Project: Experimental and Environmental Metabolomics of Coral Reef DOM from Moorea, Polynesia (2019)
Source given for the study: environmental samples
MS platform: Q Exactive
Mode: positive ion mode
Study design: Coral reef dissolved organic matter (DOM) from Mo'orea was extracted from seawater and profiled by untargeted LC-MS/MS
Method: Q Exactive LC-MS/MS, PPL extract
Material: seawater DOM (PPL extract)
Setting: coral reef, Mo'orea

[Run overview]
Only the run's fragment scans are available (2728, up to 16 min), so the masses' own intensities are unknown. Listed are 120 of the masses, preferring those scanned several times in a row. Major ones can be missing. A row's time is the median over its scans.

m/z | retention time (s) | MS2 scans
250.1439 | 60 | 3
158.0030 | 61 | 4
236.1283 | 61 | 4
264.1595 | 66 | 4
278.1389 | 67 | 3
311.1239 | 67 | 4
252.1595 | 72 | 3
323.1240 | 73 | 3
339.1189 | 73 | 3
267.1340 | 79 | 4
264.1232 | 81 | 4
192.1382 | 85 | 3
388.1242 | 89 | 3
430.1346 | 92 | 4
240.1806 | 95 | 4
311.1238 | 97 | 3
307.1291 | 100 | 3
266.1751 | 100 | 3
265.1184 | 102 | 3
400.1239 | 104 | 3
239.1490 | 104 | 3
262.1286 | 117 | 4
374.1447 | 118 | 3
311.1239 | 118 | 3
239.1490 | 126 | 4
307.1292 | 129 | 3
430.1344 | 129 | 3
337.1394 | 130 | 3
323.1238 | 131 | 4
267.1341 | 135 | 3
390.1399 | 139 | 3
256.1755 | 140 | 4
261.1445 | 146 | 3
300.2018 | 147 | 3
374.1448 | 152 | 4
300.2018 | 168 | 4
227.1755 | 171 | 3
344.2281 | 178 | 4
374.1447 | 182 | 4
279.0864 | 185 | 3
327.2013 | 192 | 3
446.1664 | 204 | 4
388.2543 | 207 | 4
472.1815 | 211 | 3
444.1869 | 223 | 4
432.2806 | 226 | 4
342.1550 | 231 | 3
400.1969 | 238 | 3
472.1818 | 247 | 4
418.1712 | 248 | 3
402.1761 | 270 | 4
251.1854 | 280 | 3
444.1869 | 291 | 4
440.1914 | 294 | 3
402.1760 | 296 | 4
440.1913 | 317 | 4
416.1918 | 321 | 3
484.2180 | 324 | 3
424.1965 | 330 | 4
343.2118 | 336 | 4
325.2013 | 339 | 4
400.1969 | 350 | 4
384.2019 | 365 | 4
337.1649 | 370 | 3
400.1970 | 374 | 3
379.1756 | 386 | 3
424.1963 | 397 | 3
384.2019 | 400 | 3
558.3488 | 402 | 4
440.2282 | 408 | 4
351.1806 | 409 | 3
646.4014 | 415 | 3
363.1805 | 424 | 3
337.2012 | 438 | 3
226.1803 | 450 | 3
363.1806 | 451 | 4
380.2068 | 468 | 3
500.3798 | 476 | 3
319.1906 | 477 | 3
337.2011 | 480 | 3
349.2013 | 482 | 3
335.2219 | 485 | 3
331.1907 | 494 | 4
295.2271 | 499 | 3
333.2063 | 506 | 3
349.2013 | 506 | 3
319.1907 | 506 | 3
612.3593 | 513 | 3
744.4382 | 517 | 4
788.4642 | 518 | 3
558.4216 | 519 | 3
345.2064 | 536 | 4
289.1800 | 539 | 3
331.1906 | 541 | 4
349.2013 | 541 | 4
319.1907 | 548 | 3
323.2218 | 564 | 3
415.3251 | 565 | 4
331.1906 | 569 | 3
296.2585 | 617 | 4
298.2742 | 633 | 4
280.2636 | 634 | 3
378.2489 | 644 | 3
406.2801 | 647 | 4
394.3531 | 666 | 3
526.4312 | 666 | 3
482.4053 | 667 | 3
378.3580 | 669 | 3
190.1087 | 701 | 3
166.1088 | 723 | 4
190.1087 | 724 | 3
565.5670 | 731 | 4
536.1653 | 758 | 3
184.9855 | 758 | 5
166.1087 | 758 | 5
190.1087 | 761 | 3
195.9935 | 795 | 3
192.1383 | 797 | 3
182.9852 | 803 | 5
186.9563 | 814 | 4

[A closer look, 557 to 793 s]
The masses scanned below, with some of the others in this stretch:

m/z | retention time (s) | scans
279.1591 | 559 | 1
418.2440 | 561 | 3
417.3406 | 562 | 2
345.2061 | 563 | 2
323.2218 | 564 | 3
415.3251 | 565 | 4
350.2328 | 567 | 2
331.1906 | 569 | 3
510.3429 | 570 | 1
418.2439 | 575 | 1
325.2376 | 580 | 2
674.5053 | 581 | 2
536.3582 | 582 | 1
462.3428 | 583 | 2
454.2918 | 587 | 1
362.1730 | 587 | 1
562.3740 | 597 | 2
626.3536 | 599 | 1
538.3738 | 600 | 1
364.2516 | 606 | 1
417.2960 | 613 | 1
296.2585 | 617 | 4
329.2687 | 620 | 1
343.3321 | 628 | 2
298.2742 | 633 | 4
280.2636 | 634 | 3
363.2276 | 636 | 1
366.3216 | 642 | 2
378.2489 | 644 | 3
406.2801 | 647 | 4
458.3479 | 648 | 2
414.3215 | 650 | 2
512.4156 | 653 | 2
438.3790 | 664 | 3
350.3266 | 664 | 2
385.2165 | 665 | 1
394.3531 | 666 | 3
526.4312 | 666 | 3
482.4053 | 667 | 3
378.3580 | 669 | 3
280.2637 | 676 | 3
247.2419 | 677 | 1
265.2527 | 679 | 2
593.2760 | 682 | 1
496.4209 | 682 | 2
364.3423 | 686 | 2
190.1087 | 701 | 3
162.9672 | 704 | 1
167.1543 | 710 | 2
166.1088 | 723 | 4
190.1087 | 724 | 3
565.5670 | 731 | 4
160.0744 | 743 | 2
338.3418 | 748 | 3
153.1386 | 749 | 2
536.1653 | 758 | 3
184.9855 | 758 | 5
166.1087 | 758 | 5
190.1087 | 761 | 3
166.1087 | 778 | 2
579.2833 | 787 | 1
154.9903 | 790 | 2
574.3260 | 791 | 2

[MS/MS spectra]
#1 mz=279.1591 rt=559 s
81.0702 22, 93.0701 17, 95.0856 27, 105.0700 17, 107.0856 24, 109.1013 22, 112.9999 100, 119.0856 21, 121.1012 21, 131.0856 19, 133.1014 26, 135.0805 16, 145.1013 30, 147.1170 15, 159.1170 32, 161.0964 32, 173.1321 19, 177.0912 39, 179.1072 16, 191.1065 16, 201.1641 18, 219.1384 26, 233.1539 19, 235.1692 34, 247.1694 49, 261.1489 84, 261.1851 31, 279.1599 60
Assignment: Likely formula C16H22O4 ([M+H]+, ion C16H23O4+). Estimated probability 0.84.
Peak formulas, by exact mass:
81.0702: C6H9+ (C10H14O4 lost)
93.0701: C7H9+ (C9H14O4 lost)
95.0856: C7H11+ (C9H12O4 lost)
105.0700: C8H9+ (C8H14O4 lost)
107.0856: C8H11+ (C8H12O4 lost)
109.1013: C8H13+ (C8H10O4 lost)
119.0856: C9H11+ (C7H12O4 lost)
121.1012: C9H13+ (C7H10O4 lost)
131.0856: C10H11+ (C6H12O4 lost)
133.1014: C10H13+ (C6H10O4 lost)
135.0805: C9H11O+ (C7H12O3 lost)
145.1013: C11H13+ (C5H10O4 lost)
147.1170: C11H15+ (C5H8O4 lost)
159.1170: C12H15+ (C4H8O4 lost)
161.0964: C11H13O+ (C5H10O3 lost)
173.1321: C13H17+ (C3H6O4 lost)
177.0912: C11H13O2+ (C5H10O2 lost)
179.1072: C11H15O2+ (C5H8O2 lost)
191.1065: C12H15O2+ (C4H8O2 lost)
201.1641: C15H21+ (CH2O4 lost)
219.1384: C14H19O2+ (C2H4O2 lost)
233.1539: C15H21O2+ (CH2O2 lost)
235.1692: C15H23O2+ (CO2 lost)
261.1489: C16H21O3+ (H2O lost)
279.1599: C16H23O4+ (precursor)

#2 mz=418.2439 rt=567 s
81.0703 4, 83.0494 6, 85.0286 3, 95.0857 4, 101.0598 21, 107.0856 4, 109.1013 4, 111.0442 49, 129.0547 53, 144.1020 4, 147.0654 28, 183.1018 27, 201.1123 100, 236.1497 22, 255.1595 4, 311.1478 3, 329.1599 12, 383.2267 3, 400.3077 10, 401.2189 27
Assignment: Composition C20H36NO8+; not identified further. Estimated probability 1.00.
Peak formulas, by exact mass:
83.0494: C5H7O+
101.0598: C5H9O2+
111.0442: C6H7O2+
129.0547: C6H9O3+
147.0654: C6H11O4+
183.1018: C10H15O3+
201.1123: C10H17O4+
236.1497: C10H22NO5+ (C10H14O3 lost)
255.1595: C14H23O4+ (C6H13NO4 lost)
329.1599: C16H25O7+ (C4H11NO lost)

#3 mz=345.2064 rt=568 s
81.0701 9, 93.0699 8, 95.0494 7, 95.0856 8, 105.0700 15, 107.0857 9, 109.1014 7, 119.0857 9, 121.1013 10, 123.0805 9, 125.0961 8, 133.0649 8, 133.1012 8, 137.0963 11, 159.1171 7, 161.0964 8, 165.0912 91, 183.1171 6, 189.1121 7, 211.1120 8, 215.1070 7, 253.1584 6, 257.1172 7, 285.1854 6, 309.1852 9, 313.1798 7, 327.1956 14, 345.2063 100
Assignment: Composition C21H29O4+; not identified further. Estimated probability 1.00.
Peak formulas, by exact mass:
81.0701: C6H9+
93.0699: C7H9+
95.0494: C6H7O+
95.0856: C7H11+
105.0700: C8H9+
107.0857: C8H11+
109.1014: C8H13+
119.0857: C9H11+
121.1013: C9H13+
123.0805: C8H11O+
125.0961: C8H13O+
133.0649: C9H9O+
133.1012: C10H13+
137.0963: C9H13O+
159.1171: C12H15+ (C9H14O4 lost)
161.0964: C11H13O+ (C10H16O3 lost)
165.0912: C10H13O2+ (C11H16O2 lost)
183.1171: C14H15+ (C7H14O4 lost)
189.1121: C9H17O4+ (C12H12 lost)
211.1120: C15H15O+ (C6H14O3 lost)
215.1070: C14H15O2+ (C7H14O2 lost)
253.1584: C18H21O+ (C3H8O3 lost)
257.1172: C16H17O3+ (C5H12O lost)
285.1854: C19H25O2+ (C2H4O2 lost)
309.1852: C21H25O2+ (2 H2O lost)
313.1798: C20H25O3+ (CH4O lost)
327.1956: C21H27O3+ (H2O lost)
345.2063: C21H29O4+ (precursor)

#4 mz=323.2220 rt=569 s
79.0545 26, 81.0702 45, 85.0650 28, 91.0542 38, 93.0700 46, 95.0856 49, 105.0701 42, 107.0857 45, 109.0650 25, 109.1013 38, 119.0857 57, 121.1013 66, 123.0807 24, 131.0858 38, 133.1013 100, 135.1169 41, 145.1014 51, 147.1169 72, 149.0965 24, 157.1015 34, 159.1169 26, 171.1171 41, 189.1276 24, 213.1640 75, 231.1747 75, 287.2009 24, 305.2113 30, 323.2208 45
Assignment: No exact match. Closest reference: 17beta-hydroxy-5beta-estran-3-one, CC12CCC3C4CCC(=O)CC4CCC3C1CCC2O ([M+H]+ 277.2162), shifted by +46.0055 (+CH2O2). Formula C19H30O4, [M+H]+. The formula is firmer than the structure.
Peak formulas, by exact mass:
79.0545: C6H7+
81.0702: C6H9+
85.0650: C5H9O+
91.0542: C7H7+
93.0700: C7H9+
95.0856: C7H11+
105.0701: C8H9+
107.0857: C8H11+
109.0650: C7H9O+
109.1013: C8H13+
119.0857: C9H11+
121.1013: C9H13+
123.0807: C8H11O+
131.0858: C10H11+ (C9H20O4 lost)
133.1013: C10H13+ (C9H18O4 lost)
135.1169: C10H15+ (C9H16O4 lost)
145.1014: C11H13+ (C8H18O4 lost)
147.1169: C11H15+ (C8H16O4 lost)
157.1015: C12H13+
159.1169: C12H15+ (C7H16O4 lost)
171.1171: C13H15+
213.1640: C16H21+
287.2009: C19H27O2+ (2 H2O lost)
305.2113: C19H29O3+ (H2O lost)
323.2208: C19H31O4+ (precursor)

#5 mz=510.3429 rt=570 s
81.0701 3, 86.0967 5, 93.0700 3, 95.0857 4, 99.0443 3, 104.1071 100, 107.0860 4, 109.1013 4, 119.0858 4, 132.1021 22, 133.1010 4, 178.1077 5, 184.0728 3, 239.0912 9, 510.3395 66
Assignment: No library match. Tentative formulas, best first: C28H48NO7+ 0.89. Under C28H48NO7+: fragment formulas: 239.0912 C12H15O5+, 178.1077 C7H16NO4+, 132.1021 C6H14NO2+, 104.1071 C5H14NO+, 95.0857 C7H11+, 86.0967 C5H12N+.

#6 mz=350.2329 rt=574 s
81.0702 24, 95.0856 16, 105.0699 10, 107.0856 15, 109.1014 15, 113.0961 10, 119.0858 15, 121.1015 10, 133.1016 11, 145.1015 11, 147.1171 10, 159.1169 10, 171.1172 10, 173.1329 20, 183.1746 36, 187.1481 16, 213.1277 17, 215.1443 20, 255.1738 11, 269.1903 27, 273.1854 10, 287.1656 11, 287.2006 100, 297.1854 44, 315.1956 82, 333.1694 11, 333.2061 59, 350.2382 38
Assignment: Likely formula C20H28O4 ([M+NH4]+, ion C20H32NO4+). Estimated probability 0.97.
Peak formulas, by exact mass:
81.0702: C6H9+
95.0856: C7H11+
105.0699: C8H9+
107.0856: C8H11+
109.1014: C8H13+
113.0961: C7H13O+
119.0858: C9H11+
121.1015: C9H13+
133.1016: C10H13+
145.1015: C11H13+
147.1171: C11H15+
159.1169: C12H15+ (C8H17NO4 lost)
171.1172: C13H15+ (C7H17NO4 lost)
173.1329: C13H17+ (C7H15NO4 lost)
183.1746: C12H23O+ (C8H9NO3 lost)
187.1481: C14H19+ (C6H13NO4 lost)
255.1738: C18H23O+
269.1903: C19H25O+
273.1854: C18H25O2+ (C2H7NO2 lost)
287.2006: C19H27O2+ (CH5NO2 lost)
297.1854: C20H25O2+ (2 H2O + NH3 lost)
315.1956: C20H27O3+ (H2O + NH3 lost)
333.2061: C20H29O4+ (NH3 lost)

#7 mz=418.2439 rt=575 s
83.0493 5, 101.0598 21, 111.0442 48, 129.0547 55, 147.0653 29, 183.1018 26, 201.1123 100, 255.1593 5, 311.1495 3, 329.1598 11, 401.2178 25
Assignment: Composition C20H36NO8+; not identified further. Estimated probability 1.00.
Peak formulas, by exact mass:
83.0493: C5H7O+
101.0598: C5H9O2+
111.0442: C6H7O2+
129.0547: C6H9O3+
147.0653: C6H11O4+
183.1018: C10H15O3+
201.1123: C10H17O4+
255.1593: C14H23O4+ (C6H13NO4 lost)
329.1598: C16H25O7+ (C4H11NO lost)
401.2178: C20H33O8+ (NH3 lost)

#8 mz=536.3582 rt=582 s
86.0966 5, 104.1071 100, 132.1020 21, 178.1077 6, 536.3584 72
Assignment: Composition C30H50NO7+; not identified further. This scan alone may not settle the call. Estimated probability 0.90.
Peak formulas, by exact mass:
86.0966: C5H12N+
104.1071: C5H14NO+
132.1020: C6H14NO2+
178.1077: C7H16NO4+
536.3584: C30H50NO7+ (precursor)

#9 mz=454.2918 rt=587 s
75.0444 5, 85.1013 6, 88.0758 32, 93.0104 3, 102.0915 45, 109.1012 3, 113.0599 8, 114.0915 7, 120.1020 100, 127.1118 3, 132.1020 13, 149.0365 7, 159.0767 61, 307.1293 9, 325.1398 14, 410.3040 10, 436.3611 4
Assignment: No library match. Tentative formulas, best first: C23H40N3O6+ 0.12. By mass alone: 159.0767 C6H11N2O3+, 132.1020 C6H14NO2+, 120.1020 C5H14NO2+, 114.0915 C6H12NO+, 113.0599 C6H9O2+, 102.0915 C5H12NO+, 88.0758 C4H10NO+, 85.1013 C6H13+, 75.0444 C3H7O2+.

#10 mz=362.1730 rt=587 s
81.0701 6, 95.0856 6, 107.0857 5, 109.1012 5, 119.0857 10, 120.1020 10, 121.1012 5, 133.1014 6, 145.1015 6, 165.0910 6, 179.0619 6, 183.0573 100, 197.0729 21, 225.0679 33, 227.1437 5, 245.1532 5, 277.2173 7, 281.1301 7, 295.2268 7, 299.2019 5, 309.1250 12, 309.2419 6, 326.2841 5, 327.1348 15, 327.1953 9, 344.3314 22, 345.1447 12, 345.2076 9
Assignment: Ion formula probably C18H29KNO4+. This ion alone may not settle the call. Estimated probability 0.64.
Peak formulas, by exact mass:
81.0701: C6H9+
95.0856: C7H11+
107.0857: C8H11+
109.1012: C8H13+
119.0857: C9H11+
120.1020: C5H14NO2+
121.1012: C9H13+
133.1014: C10H13+
145.1015: C11H13+
165.0910: C10H13O2+ (C8H16KNO2 lost)
183.0573: C11H12K+ (C7H17NO4 lost)
197.0729: C12H14K+ (C6H15NO4 lost)
227.1437: C16H19O+
245.1532: C16H21O2+
277.2173: C18H29O2+ (KNO2 lost)
281.1301: C17H22KO+
309.1250: C18H22KO2+ (2 H2O + NH3 lost)

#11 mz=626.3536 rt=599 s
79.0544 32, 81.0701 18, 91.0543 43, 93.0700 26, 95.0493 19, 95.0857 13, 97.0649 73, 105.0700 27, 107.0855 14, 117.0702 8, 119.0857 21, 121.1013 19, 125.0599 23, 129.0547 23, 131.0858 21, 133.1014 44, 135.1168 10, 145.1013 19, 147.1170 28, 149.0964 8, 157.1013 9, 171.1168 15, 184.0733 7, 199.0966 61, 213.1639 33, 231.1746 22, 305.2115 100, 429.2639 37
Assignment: Ion formula probably C32H52NO11+. Estimated probability 0.70.
Peak formulas, by exact mass:
79.0544: C6H7+
81.0701: C6H9+
91.0543: C7H7+
93.0700: C7H9+
95.0493: C6H7O+
95.0857: C7H11+
97.0649: C6H9O+
105.0700: C8H9+
107.0855: C8H11+
117.0702: C9H9+
119.0857: C9H11+
121.1013: C9H13+
125.0599: C7H9O2+
129.0547: C6H9O3+
131.0858: C10H11+
133.1014: C10H13+
135.1168: C10H15+
145.1013: C11H13+
147.1170: C11H15+
149.0964: C10H13O+
157.1013: C12H13+
171.1168: C13H15+
199.0966: C10H15O4+
213.1639: C16H21+
231.1746: C16H23O+
305.2115: C19H29O3+
429.2639: C26H37O5+ (C6H15NO6 lost)

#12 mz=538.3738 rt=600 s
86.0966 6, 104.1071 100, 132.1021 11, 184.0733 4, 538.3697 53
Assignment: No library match. Tentative formulas, best first: C30H52NO7+ 0.89. Under C30H52NO7+: peaks explained: 132.1021 C6H14NO2+, 104.1071 C5H14NO+, 86.0966 C5H12N+.

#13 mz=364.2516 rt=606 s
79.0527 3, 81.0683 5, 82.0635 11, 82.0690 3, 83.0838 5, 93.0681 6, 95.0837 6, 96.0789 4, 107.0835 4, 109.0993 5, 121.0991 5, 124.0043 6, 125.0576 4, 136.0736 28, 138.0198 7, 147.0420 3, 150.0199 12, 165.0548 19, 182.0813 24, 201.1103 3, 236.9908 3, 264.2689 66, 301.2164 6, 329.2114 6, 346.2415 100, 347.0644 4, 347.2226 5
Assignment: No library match. Tentative formulas, best first: C18H38NO4S+ 0.86. If right, neutral C18H37NO4S, [M+H]+. Under C18H38NO4S+: fragment formulas: 346.2415 C18H36NO3S+, 264.2689 C18H34N+. Neutral losses: H2O to 346.2415.

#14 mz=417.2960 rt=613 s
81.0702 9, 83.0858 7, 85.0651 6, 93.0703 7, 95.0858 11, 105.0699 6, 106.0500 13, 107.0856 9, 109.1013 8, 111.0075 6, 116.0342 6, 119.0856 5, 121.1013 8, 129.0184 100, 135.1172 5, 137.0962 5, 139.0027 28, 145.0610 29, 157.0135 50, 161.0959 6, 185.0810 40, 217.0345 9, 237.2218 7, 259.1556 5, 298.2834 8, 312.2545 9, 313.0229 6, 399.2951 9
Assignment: Likely formula C21H40N2O6 ([M+H]+, ion C21H41N2O6+). This scan alone may not settle the call. Estimated probability 0.83.
Peak formulas, by exact mass:
81.0702: C6H9+
83.0858: C6H11+
85.0651: C5H9O+
93.0703: C7H9+
95.0858: C7H11+
105.0699: C8H9+
106.0500: C3H8NO3+
107.0856: C8H11+
109.1013: C8H13+
111.0075: C5H3O3+
116.0342: C4H6NO3+
119.0856: C9H11+
121.1013: C9H13+
129.0184: C5H5O4+
135.1172: C10H15+
137.0962: C9H13O+
145.0610: C5H9N2O3+
157.0135: C6H5O5+
161.0959: C11H13O+
185.0810: C9H13O4+
237.2218: C16H29O+ (C5H12N2O5 lost)
312.2545: C18H34NO3+ (C3H7NO3 lost)
Possible structures for C21H40N2O6 [M+H]+ (probability):
0.12 CCCCCCCCCCCCCC(O)CC(=O)NCC(=O)NC(CO)C(=O)O (in silico)
0.05 CC(C)CCCCCCCCCCC(O)CC(=O)NCC(=O)NC(CO)C(=O)O (in silico)
0.83 something else

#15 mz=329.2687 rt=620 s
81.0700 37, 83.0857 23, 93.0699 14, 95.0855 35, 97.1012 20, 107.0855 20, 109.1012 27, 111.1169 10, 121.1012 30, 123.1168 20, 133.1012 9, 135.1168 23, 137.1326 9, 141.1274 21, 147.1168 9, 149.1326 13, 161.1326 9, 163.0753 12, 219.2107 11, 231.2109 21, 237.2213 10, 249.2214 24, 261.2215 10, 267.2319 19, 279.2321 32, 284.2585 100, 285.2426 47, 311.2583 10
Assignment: Composition C19H37O4+; not identified further. Estimated probability 1.00.
Peak formulas, by exact mass:
81.0700: C6H9+
83.0857: C6H11+
93.0699: C7H9+
95.0855: C7H11+
97.1012: C7H13+
107.0855: C8H11+
109.1012: C8H13+
111.1169: C8H15+
121.1012: C9H13+
123.1168: C9H15+
133.1012: C10H13+
135.1168: C10H15+
137.1326: C10H17+ (C9H20O4 lost)
141.1274: C9H17O+ (C10H20O3 lost)
147.1168: C11H15+
149.1326: C11H17+
161.1326: C12H17+
219.2107: C16H27+
231.2109: C17H27+
237.2213: C16H29O+ (C3H8O3 lost)
249.2214: C17H29O+
261.2215: C18H29O+
267.2319: C17H31O2+ (C2H6O2 lost)
279.2321: C18H31O2+
285.2426: C17H33O3+ (C2H4O lost)
311.2583: C19H35O3+ (H2O lost)

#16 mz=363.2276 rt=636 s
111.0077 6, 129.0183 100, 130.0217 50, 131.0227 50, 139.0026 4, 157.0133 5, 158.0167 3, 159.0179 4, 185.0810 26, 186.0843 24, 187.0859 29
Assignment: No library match. No confident formula. By mass alone: 129.0183 C5H5O4+, 111.0077 C5H3O3+.

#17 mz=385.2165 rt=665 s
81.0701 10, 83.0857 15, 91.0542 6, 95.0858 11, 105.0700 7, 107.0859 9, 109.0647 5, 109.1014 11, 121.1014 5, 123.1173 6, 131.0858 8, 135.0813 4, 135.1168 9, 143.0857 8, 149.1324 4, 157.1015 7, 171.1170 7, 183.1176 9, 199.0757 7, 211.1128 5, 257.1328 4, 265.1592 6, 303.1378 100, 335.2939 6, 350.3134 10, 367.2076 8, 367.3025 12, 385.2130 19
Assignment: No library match. Tentative formulas, best first: C27H29O2+ 0.89. Under C27H29O2+: assigned product ions: 303.1378 C21H19O2+, 265.1592 C19H21O+, 257.1328 C20H17+, 211.1128 C15H15O+, 199.0757 C13H11O2+, 183.1176 C14H15+, 171.1170 C13H15+, 157.1015 C12H13+, 149.1324 C11H17+, 143.0857 C11H11+, 135.1168 C10H15+, 135.0813 C9H11O+, 131.0858 C10H11+, 123.1173 C9H15+, 121.1014 C9H13+, 109.1014 C8H13+, 109.0647 C7H9O+, 107.0859 C8H11+, 105.0700 C8H9+, 95.0858 C7H11+, 91.0542 C7H7+, 83.0857 C6H11+, 81.0701 C6H9+.

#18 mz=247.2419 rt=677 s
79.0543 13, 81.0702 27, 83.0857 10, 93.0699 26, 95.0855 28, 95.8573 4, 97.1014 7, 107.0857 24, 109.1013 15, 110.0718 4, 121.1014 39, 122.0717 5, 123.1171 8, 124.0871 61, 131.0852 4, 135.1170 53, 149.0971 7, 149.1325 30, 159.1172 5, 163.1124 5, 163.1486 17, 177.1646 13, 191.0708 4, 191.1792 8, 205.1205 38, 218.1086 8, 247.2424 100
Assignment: Composition C18H31+; not identified further. Possibly formed in the source. Estimated probability 1.00.
Peak formulas, by exact mass:
79.0543: C6H7+ (C12H24 lost)
81.0702: C6H9+ (C12H22 lost)
83.0857: C6H11+ (C12H20 lost)
93.0699: C7H9+ (C11H22 lost)
95.0855: C7H11+ (C11H20 lost)
97.1014: C7H13+ (C11H18 lost)
107.0857: C8H11+ (C10H20 lost)
109.1013: C8H13+ (C10H18 lost)
121.1014: C9H13+ (C9H18 lost)
123.1171: C9H15+ (C9H16 lost)
135.1170: C10H15+ (C8H16 lost)
149.1325: C11H17+ (C7H14 lost)
163.1486: C12H19+ (C6H12 lost)
177.1646: C13H21+ (C5H10 lost)
191.1792: C14H23+ (C4H8 lost)
247.2424: C18H31+ (precursor)

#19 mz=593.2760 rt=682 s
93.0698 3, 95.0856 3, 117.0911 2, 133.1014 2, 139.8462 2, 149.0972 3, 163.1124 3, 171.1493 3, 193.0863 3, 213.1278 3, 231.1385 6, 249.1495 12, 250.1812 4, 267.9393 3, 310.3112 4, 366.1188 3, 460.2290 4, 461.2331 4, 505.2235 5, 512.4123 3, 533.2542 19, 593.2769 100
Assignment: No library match. No confident formula. Neutral losses: C2H4O2 to 533.2542, C5H8O4 to 461.2331. By mass alone: 171.1493 C9H19N2O+, 163.1124 C11H15O+, 133.1014 C10H13+, 117.0911 C6H13O2+, 95.0856 C7H11+, 93.0698 C7H9+.

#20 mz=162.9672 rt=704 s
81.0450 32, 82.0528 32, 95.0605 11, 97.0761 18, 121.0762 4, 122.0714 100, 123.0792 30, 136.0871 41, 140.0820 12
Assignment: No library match. No confident formula.

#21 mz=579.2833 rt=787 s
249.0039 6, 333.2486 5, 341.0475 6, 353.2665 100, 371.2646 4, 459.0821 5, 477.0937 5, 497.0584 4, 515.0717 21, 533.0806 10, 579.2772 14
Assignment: Likely formula C25H48O11S ([M+Na]+, ion C25H48NaO11S+). This ion alone may not settle the call. Estimated probability 0.79.
Peak formulas, by exact mass:
353.2665: C19H38NaO4+
579.2772: C25H48NaO11S+ (precursor)

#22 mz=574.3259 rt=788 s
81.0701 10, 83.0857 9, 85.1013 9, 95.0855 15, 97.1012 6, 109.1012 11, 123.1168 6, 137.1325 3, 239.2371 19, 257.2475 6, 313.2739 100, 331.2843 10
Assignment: Elutes with scan 21, and together they fit one molecule, C25H48O11S, as [M+Na]+ there and [M+NH4]+ here. A weak lead: SQMG 16:0, C25H48O11S, [M+NH4]+. Estimated probability 0.59.
Peak formulas, by exact mass:
81.0701: C6H9+
83.0857: C6H11+
85.1013: C6H13+
95.0855: C7H11+
97.1012: C7H13+
109.1012: C8H13+
123.1168: C9H15+
239.2371: C16H31O+
257.2475: C16H33O2+
313.2739: C19H37O3+
331.2843: C19H39O4+

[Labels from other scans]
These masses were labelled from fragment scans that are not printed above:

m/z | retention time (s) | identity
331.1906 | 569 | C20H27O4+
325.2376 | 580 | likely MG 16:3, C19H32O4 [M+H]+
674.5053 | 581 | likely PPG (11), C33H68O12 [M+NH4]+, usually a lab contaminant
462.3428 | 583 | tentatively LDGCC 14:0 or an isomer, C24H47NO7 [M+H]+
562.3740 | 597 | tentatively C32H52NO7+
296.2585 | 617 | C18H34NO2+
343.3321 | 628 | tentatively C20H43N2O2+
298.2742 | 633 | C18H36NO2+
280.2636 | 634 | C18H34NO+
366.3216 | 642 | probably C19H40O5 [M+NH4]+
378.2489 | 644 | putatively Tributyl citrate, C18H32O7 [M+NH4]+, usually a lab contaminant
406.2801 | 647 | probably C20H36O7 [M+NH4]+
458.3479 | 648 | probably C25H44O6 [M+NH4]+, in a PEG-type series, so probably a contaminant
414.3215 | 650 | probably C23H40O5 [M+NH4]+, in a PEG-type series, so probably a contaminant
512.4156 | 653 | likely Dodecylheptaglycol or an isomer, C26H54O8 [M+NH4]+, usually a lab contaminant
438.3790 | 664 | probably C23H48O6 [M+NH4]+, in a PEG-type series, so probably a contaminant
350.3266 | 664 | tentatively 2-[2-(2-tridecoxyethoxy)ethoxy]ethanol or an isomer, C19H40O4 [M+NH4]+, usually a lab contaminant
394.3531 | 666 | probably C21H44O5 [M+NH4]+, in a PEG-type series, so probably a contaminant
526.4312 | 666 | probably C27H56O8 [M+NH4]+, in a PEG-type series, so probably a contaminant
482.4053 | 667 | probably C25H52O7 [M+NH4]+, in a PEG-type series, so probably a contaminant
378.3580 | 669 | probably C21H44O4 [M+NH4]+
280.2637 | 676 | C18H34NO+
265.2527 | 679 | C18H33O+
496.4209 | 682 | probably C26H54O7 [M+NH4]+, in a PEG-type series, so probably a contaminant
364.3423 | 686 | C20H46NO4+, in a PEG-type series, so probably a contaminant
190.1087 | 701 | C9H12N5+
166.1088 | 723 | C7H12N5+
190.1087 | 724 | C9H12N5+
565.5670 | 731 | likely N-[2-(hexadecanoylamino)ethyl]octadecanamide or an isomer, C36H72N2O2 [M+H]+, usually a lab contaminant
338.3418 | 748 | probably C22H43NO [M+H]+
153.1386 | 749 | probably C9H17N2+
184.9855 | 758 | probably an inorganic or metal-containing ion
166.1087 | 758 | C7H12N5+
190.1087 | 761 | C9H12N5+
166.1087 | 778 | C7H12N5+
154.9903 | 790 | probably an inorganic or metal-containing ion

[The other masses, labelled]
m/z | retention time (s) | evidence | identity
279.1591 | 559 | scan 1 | probably C16H22O4 [M+H]+
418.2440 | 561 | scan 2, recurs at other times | C20H36NO8+ (perhaps background, or a peak's tail)
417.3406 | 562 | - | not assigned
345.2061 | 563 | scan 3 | C21H29O4+
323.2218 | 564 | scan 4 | probably C19H30O4 [M+H]+
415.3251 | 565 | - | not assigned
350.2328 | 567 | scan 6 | probably C20H28O4 [M+NH4]+
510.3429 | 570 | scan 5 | not assigned
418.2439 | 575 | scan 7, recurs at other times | C20H36NO8+ (perhaps background, or a peak's tail)
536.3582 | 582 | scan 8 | probably C30H50NO7+
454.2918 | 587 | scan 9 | not assigned
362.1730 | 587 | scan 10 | tentatively C18H29KNO4+
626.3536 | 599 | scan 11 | tentatively C32H52NO11+
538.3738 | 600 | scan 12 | not assigned
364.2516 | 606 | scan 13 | not assigned
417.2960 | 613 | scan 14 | probably C21H40N2O6 [M+H]+
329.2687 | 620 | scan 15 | C19H37O4+
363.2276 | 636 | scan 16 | not assigned
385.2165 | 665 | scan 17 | not assigned
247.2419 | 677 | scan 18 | C18H31+
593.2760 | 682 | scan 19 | not assigned
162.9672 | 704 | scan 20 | not assigned
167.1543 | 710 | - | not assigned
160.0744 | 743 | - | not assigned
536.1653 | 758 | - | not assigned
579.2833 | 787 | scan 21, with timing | probably [M+Na]+ of the molecule that gives 574.3260 (tentatively SQMG 16:0)
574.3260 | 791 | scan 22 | tentatively SQMG 16:0, C25H48O11S [M+NH4]+

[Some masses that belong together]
- At 791 s, 2 masses probably come from one molecule, tentatively SQMG 16:0 (C25H48O11S): 574.3260 [M+NH4]+ and 579.2833 [M+Na]+.